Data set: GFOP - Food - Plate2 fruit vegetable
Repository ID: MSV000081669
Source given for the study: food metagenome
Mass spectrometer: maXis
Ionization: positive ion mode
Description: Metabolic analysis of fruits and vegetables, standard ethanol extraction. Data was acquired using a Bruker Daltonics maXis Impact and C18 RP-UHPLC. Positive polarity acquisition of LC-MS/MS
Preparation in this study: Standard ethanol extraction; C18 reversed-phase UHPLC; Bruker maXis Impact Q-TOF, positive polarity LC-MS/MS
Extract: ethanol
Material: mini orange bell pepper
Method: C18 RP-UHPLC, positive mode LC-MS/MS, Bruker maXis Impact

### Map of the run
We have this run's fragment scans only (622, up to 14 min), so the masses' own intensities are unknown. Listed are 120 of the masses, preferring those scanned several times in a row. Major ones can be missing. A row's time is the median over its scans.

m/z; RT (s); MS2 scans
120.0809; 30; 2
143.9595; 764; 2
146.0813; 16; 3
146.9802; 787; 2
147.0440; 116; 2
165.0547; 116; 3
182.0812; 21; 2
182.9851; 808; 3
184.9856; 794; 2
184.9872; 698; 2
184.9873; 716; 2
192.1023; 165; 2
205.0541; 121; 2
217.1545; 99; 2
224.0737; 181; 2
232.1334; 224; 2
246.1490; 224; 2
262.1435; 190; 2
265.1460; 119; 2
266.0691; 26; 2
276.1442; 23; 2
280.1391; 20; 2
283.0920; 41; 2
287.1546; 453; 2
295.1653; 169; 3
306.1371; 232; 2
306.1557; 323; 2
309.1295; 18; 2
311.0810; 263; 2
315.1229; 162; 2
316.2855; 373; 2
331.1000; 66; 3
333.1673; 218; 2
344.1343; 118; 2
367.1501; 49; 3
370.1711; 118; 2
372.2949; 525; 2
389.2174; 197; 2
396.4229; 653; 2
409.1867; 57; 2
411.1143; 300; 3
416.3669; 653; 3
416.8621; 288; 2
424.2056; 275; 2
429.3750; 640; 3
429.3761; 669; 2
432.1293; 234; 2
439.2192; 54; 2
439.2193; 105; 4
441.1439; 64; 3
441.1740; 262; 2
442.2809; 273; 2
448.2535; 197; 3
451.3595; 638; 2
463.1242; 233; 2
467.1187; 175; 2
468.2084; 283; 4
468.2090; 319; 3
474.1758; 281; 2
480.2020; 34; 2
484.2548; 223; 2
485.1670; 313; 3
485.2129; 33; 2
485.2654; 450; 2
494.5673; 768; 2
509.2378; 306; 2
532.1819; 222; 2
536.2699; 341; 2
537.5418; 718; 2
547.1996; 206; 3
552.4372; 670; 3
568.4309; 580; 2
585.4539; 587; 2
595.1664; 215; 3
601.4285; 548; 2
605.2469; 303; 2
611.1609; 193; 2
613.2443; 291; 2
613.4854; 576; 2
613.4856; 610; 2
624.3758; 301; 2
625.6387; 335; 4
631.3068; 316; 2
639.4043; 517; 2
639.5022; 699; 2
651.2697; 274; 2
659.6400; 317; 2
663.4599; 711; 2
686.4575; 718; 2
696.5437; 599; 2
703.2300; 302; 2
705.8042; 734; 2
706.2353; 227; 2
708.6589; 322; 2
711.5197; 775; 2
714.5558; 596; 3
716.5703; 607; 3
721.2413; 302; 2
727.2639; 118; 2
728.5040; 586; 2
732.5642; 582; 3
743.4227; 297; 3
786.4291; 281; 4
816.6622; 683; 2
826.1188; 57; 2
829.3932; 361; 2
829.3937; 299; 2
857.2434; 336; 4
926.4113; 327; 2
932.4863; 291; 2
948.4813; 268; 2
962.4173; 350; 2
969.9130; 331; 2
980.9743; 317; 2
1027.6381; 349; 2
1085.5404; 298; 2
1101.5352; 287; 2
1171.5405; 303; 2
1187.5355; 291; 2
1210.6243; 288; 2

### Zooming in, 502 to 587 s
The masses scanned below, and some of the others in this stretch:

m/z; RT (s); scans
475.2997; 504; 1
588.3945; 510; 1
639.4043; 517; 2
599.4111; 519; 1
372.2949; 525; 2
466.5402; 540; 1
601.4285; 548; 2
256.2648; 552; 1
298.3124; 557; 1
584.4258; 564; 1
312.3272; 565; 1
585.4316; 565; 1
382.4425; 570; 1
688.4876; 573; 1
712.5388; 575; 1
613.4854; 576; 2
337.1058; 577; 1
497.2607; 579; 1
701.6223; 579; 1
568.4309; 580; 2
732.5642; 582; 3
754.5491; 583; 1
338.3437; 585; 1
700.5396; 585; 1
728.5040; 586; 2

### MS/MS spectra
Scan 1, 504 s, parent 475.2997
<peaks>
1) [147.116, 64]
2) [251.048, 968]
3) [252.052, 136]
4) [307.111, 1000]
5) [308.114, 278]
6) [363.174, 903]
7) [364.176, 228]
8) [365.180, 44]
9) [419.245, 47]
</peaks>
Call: Tentative formulas, best first: C27H43N2O3S+, score 0.18. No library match.

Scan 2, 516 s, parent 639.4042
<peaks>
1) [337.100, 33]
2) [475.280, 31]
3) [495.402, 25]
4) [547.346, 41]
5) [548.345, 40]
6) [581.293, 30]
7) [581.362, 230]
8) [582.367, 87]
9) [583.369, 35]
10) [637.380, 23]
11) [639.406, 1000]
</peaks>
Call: Best ion formula, uncertain: C40H56NaO5+. Another ion of the same compound would help confirm this. (p = 0.55).
Peak formulas, by exact mass: 495.402 C37H51+; 639.406 C40H56NaO5+ precursor

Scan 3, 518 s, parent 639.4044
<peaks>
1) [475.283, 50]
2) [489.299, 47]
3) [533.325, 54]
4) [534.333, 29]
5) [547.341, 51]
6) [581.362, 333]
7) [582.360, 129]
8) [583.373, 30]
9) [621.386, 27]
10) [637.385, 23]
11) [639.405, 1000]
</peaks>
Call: Best ion formula, uncertain: C40H56NaO5+. Another ion of the same compound would help confirm this. (p = 0.62).
Peak formulas, by exact mass: 533.325 C32H46NaO5+; 639.405 C40H56NaO5+ precursor

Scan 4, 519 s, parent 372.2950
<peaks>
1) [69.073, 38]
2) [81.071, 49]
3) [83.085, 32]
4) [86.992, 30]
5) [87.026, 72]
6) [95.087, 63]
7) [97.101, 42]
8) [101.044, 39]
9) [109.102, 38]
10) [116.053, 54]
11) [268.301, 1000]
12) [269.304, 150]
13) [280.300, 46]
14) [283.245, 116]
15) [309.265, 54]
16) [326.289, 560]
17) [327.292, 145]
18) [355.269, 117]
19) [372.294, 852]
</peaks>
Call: Likely formula C21H41NO2S ([M+H]+, ion C21H42NO2S+). (p = 0.95). Class: Carboxylic acids and derivatives.
Structure candidates for C21H41NO2S [M+H]+, most likely first: CCCCCCCCCCCCCCCCCC1NC(C(=O)O)CS1 (in silico) (0.22); not listed (0.78)
Peak formulas, by exact mass: 81.071 C6H9+; 87.026 C4H7S+; 95.087 C7H11+; 97.101 C7H13+; 116.053 C5H10NS+; 268.301 C18H38N+; 280.300 C19H38N+ (C2H4O2S lost); 283.245 C18H35S+ (C3H7NO2 lost); 326.289 C20H40NS+ (CH2O2 lost); 372.294 C21H42NO2S+ precursor

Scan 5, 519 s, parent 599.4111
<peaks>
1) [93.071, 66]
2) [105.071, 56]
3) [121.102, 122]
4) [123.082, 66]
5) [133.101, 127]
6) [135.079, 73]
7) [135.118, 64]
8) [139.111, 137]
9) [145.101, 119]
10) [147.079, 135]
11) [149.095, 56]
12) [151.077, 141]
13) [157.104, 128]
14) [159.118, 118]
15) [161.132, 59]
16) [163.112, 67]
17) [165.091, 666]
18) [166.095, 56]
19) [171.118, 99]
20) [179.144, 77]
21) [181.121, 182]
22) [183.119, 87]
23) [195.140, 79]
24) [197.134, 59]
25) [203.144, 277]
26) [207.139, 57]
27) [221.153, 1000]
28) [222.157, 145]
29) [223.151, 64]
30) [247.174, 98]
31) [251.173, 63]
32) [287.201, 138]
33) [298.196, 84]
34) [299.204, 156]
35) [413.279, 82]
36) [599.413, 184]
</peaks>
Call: Best ion formula, uncertain: C40H55O4+. (p = 0.81).
Peak formulas, by exact mass: 93.071 C7H9+; 105.071 C8H9+; 121.102 C9H13+; 133.101 C10H13+; 145.101 C11H13+; 149.095 C10H13O+; 159.118 C12H15+; 163.112 C11H15O+; 165.091 C10H13O2+; 171.118 C13H15+; 179.144 C12H19O+; 203.144 C14H19O+; 221.153 C14H21O2+; 287.201 C19H27O2+; 599.413 C40H55O4+ precursor

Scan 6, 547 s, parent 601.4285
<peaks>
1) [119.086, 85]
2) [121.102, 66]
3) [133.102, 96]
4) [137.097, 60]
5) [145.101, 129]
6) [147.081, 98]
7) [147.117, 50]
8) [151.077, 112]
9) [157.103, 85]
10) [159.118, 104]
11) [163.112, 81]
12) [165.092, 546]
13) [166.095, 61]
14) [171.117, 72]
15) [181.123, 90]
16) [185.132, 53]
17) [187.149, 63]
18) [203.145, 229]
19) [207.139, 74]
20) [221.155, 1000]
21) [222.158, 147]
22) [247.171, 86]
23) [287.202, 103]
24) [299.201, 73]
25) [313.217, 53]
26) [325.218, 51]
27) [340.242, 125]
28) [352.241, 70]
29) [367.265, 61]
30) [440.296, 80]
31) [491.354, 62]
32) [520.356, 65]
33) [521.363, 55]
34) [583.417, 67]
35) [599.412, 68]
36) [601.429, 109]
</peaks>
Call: Best ion formula, uncertain: C40H57O4+. (p = 0.79).
Peak formulas, by exact mass: 119.086 C9H11+; 121.102 C9H13+; 133.102 C10H13+; 137.097 C9H13O+; 145.101 C11H13+; 147.081 C10H11O+; 147.117 C11H15+; 151.077 C9H11O2+; 159.118 C12H15+; 163.112 C11H15O+; 165.092 C10H13O2+; 171.117 C13H15+; 181.123 C11H17O2+; 185.132 C14H17+; 187.149 C14H19+; 207.139 C13H19O2+; 221.155 C14H21O2+; 247.171 C16H23O2+; 287.202 C19H27O2+; 299.201 C20H27O2+; 313.217 C21H29O2+; 325.218 C22H29O2+; 340.242 C23H32O2+•; 367.265 C25H35O2+; 491.354 C33H47O3+; 521.363 C34H49O4+ (C6H8 lost); 583.417 C40H55O3+ (H2O lost); 601.429 C40H57O4+ precursor

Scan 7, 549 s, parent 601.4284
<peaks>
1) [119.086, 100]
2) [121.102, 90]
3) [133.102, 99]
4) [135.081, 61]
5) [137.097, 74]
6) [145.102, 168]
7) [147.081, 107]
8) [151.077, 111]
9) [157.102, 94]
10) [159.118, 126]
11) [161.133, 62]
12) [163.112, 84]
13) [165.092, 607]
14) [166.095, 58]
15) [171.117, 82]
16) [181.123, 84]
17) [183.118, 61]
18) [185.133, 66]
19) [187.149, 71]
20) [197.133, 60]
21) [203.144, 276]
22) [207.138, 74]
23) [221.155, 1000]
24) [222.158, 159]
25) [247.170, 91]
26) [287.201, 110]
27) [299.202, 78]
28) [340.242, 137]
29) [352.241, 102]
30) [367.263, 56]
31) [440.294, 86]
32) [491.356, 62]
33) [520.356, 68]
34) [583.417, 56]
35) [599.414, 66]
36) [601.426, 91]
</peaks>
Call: Best ion formula, uncertain: C40H57O4+. (p = 0.79).
Peak formulas, by exact mass: 119.086 C9H11+; 121.102 C9H13+; 133.102 C10H13+; 135.081 C9H11O+; 137.097 C9H13O+; 145.102 C11H13+; 147.081 C10H11O+; 151.077 C9H11O2+; 157.102 C12H13+; 159.118 C12H15+; 161.133 C12H17+; 163.112 C11H15O+; 165.092 C10H13O2+; 171.117 C13H15+; 181.123 C11H17O2+; 183.118 C14H15+; 185.133 C14H17+; 187.149 C14H19+; 197.133 C15H17+; 203.144 C14H19O+; 207.138 C13H19O2+; 221.155 C14H21O2+; 247.170 C16H23O2+; 287.201 C19H27O2+; 299.202 C20H27O2+; 352.241 C24H32O2+•; 367.263 C25H35O2+; 583.417 C40H55O3+ (H2O lost); 601.426 C40H57O4+ precursor

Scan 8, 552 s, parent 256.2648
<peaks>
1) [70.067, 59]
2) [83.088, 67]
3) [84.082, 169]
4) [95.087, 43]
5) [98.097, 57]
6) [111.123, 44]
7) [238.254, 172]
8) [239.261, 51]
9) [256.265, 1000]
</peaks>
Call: Likely formula C16H33NO ([M+H]+, ion C16H34NO+). A better scan would help confirm this. (p = 0.73).
Peak formulas, by exact mass: 84.082 C5H10N+; 98.097 C6H12N+; 238.254 C16H32N+ (H2O lost); 256.265 C16H34NO+ precursor

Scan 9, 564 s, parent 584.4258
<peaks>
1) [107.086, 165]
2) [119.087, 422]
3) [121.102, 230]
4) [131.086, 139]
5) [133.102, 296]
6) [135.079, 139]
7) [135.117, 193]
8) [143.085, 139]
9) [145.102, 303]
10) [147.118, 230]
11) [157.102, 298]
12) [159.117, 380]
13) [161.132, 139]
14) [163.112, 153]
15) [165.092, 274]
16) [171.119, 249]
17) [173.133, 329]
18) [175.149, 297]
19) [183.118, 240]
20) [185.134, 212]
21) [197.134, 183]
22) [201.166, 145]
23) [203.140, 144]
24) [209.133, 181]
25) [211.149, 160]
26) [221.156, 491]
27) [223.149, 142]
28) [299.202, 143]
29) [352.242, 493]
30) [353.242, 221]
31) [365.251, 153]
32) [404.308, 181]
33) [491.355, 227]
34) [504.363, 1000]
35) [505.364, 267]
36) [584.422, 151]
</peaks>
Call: By mass alone: 173.133 C13H17+, 165.092 C10H13O2+, 163.112 C11H15O+, 161.132 C12H17+, 159.117 C12H15+, 157.102 C12H13+, 145.102 C11H13+, 135.117 C10H15+, 133.102 C10H13+, 131.086 C10H11+, 121.102 C9H13+. Formula: undetermined. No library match.

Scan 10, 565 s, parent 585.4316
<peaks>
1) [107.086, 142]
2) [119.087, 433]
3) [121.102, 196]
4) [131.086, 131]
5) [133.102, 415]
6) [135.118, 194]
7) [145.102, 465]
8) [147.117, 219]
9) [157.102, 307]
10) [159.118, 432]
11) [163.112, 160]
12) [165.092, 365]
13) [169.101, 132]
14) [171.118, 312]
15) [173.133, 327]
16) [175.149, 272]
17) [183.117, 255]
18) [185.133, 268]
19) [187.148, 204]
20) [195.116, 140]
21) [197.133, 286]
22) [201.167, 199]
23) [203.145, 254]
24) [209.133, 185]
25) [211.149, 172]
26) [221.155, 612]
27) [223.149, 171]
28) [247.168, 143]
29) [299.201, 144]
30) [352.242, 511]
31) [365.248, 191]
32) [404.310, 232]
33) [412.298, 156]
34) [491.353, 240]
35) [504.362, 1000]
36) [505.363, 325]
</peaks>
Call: Best ion formula, uncertain: C40H57O3+. (p = 0.55).
Structure candidates for C40H56O3 [M+H]+, most likely first: Antheraxanthin, CC(C=CC=C(C)C=CC1=C(C)CC(O)CC1(C)C)=CC=CC=C(C)C=CC=C(C)C=CC12OC1(C)CC(O)CC2(C)C (0.14); capsanthin, CC(C=CC=C(C)C=CC(=O)C1(C)CC(O)CC1(C)C)=CC=CC=C(C)C=CC=C(C)C=CC1=C(C)CC(O)CC1(C)C (0.08); Flavoxanthin, CC(C=CC=C(C)C=CC1C(C)=CC(O)CC1(C)C)=CC=CC=C(C)C=CC=C(C)C1C=C2C(C)(C)CC(O)CC2(C)O1 (0.04); not listed (0.74)
Peak formulas, by exact mass: 107.086 C8H11+; 119.087 C9H11+; 121.102 C9H13+; 131.086 C10H11+; 133.102 C10H13+; 135.118 C10H15+; 145.102 C11H13+; 147.117 C11H15+; 157.102 C12H13+; 163.112 C11H15O+; 165.092 C10H13O2+; 169.101 C13H13+; 171.118 C13H15+; 173.133 C13H17+; 175.149 C13H19+; 183.117 C14H15+; 185.133 C14H17+; 187.148 C14H19+; 197.133 C15H17+; 209.133 C16H17+; 211.149 C16H19+; 221.155 C14H21O2+; 223.149 C17H19+; 299.201 C20H27O2+; 352.242 C24H32O2+•; 365.248 C25H33O2+; 412.298 C27H40O3+•; 491.353 C33H47O3+ (C7H10 lost); 504.362 C34H48O3+•

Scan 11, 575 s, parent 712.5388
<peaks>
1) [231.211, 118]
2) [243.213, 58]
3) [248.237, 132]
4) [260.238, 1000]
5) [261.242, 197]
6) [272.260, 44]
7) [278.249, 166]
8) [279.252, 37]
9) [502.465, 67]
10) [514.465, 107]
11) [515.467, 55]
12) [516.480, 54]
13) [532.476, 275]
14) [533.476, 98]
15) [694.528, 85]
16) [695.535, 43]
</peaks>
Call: Tentatively the lipid HexCer 34:3;O3 (C40H73NO9, [M+H]+). (p = 0.60).
Peak formulas, by exact mass: 231.211 C17H27+; 248.237 C17H30N+; 260.238 C18H30N+; 272.260 C16H34NO2+; 278.249 C18H32NO+; 514.465 C34H60NO2+; 515.467 C31H63O5+; 516.480 C34H62NO2+; 694.528 C40H72NO8+ (H2O lost)

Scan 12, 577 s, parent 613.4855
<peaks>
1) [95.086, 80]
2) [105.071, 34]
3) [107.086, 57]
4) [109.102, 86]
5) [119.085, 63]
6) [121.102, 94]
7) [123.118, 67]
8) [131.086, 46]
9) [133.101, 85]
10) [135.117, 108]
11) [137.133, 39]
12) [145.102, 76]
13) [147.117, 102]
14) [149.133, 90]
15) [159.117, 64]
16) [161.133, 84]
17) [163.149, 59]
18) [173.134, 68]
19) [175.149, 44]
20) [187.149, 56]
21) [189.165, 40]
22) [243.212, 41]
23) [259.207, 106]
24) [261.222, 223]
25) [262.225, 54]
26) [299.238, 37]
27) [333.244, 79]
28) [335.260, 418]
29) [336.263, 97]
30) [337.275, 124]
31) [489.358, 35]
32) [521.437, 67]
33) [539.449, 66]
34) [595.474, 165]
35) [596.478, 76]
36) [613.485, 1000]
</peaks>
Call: Likely formula C39H64O5 ([M+H]+, ion C39H65O5+). (p = 0.95). Class: Glycerolipids.
Peak formulas, by exact mass: 95.086 C7H11+; 105.071 C8H9+; 107.086 C8H11+; 109.102 C8H13+; 119.085 C9H11+; 121.102 C9H13+; 123.118 C9H15+; 131.086 C10H11+; 133.101 C10H13+; 135.117 C10H15+; 137.133 C10H17+; 145.102 C11H13+; 147.117 C11H15+; 149.133 C11H17+; 159.117 C12H15+; 161.133 C12H17+; 163.149 C12H19+; 173.134 C13H17+; 175.149 C13H19+; 187.149 C14H19+; 189.165 C14H21+; 243.212 C18H27+; 259.207 C18H27O+; 261.222 C18H29O+; 299.238 C21H31O+; 333.244 C21H33O3+; 335.260 C21H35O3+; 337.275 C21H37O3+; 489.358 C30H49O5+; 521.437 C36H57O2+ (C3H8O3 lost); 539.449 C36H59O3+ (C3H6O2 lost); 595.474 C39H63O4+ (H2O lost); 613.485 C39H65O5+ precursor

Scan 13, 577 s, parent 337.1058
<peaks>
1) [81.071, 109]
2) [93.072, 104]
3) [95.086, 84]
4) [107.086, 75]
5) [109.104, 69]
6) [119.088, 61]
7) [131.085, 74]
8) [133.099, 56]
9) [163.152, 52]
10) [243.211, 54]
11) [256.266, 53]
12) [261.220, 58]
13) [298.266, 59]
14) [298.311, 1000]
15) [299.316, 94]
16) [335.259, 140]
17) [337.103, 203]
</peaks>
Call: By mass alone: 107.086 C8H11+, 95.086 C7H11+, 81.071 C6H9+. Formula: undetermined. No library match.

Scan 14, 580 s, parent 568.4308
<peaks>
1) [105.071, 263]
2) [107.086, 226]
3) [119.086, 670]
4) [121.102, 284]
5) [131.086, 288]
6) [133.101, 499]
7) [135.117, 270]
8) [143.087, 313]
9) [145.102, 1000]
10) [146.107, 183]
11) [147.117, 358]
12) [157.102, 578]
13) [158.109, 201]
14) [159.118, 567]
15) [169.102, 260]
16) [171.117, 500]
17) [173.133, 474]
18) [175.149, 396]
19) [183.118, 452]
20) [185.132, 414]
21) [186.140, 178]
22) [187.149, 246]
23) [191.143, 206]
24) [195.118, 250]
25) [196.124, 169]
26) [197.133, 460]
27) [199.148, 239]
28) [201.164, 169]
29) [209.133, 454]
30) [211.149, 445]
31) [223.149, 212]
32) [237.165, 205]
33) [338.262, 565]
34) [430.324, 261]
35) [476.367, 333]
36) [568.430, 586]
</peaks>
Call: By mass alone: 173.133 C13H17+, 171.117 C13H15+, 169.102 C13H13+, 159.118 C12H15+, 157.102 C12H13+, 147.117 C11H15+, 135.117 C10H15+, 133.101 C10H13+, 131.086 C10H11+, 121.102 C9H13+, 119.086 C9H11+. Formula: undetermined. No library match.

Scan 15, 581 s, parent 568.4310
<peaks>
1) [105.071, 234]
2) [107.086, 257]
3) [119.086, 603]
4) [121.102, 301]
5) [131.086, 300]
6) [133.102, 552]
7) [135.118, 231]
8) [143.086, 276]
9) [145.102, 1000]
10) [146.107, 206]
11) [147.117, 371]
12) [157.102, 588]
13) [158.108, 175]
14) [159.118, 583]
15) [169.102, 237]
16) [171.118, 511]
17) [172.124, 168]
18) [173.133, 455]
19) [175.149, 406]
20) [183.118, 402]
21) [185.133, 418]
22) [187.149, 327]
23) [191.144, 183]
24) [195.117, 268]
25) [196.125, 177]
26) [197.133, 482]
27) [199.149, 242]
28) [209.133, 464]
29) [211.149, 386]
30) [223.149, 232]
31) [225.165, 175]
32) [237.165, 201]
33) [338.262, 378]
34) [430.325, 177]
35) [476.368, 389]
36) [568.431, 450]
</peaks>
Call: By mass alone: 173.133 C13H17+, 171.118 C13H15+, 169.102 C13H13+, 159.118 C12H15+, 157.102 C12H13+, 147.117 C11H15+, 145.102 C11H13+, 143.086 C11H11+, 135.118 C10H15+, 133.102 C10H13+, 131.086 C10H11+, 121.102 C9H13+, 119.086 C9H11+, 107.086 C8H11+. Formula: undetermined. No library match.

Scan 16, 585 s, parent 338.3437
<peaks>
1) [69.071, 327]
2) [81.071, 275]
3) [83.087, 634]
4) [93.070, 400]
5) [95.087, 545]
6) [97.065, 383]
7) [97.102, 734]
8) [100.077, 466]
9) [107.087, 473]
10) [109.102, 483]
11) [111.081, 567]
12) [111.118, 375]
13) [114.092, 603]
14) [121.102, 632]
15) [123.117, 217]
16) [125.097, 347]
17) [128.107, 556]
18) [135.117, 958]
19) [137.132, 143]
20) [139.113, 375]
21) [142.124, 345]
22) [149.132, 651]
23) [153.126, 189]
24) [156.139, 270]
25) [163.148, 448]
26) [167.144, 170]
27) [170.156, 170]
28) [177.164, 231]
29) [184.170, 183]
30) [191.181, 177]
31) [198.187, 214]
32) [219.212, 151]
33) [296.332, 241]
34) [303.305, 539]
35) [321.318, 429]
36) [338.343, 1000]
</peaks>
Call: Likely formula C22H43NO ([M+H]+, ion C22H44NO+). (p = 0.96). Class: Fatty Acyls.
Peak formulas, by exact mass: 93.070 C7H9+; 95.087 C7H11+; 97.065 C6H9O+; 97.102 C7H13+; 107.087 C8H11+; 109.102 C8H13+; 111.081 C7H11O+; 114.092 C6H12NO+; 121.102 C9H13+; 123.117 C9H15+; 125.097 C8H13O+; 128.107 C7H14NO+; 135.117 C10H15+; 137.132 C10H17+; 139.113 C9H15O+; 149.132 C11H17+; 156.139 C9H18NO+; 163.148 C12H19+; 167.144 C11H19O+; 177.164 C13H21+; 184.170 C11H22NO+; 198.187 C12H24NO+; 296.332 C20H42N+ (C2H2O lost); 303.305 C22H39+ (H2O + NH3 lost); 338.343 C22H44NO+ precursor

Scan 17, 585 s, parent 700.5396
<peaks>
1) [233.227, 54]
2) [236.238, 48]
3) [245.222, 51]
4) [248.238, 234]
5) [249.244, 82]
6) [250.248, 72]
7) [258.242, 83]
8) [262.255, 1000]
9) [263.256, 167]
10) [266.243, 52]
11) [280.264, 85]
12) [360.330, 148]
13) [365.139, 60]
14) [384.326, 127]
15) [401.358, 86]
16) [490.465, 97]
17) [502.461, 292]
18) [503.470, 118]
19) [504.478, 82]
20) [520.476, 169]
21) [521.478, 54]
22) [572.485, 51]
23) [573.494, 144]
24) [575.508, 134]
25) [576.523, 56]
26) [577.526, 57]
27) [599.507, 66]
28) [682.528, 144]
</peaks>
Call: Neutral losses: H2O to 682.528, C6H12O6 to 520.476. Formula: undetermined. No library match.

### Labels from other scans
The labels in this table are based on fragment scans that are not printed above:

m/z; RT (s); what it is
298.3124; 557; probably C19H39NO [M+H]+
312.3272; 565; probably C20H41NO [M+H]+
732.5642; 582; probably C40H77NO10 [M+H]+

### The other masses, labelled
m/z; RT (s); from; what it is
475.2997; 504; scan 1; unknown
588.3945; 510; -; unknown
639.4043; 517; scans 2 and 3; tentatively C40H56NaO5+
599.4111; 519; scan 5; tentatively C40H55O4+
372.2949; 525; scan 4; probably C21H41NO2S [M+H]+
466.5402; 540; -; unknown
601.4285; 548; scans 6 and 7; tentatively C40H57O4+
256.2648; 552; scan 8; probably C16H33NO [M+H]+
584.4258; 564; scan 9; unknown
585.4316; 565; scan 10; tentatively C40H57O3+
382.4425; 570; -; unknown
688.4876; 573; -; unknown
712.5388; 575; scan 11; tentatively HexCer 34:3;O3, C40H73NO9 [M+H]+
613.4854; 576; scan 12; probably C39H64O5 [M+H]+
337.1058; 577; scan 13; unknown
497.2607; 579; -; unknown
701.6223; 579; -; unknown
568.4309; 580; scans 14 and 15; unknown
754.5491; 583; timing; probably [M+Na]+ of the molecule that gives 732.5642 (C40H77NO10)
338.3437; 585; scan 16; probably C22H43NO [M+H]+
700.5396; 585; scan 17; unknown
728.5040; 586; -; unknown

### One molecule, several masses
- At 582 s, 2 masses probably come from one molecule, C40H77NO10: 732.5642 [M+H]+ and 754.5491 [M+Na]+.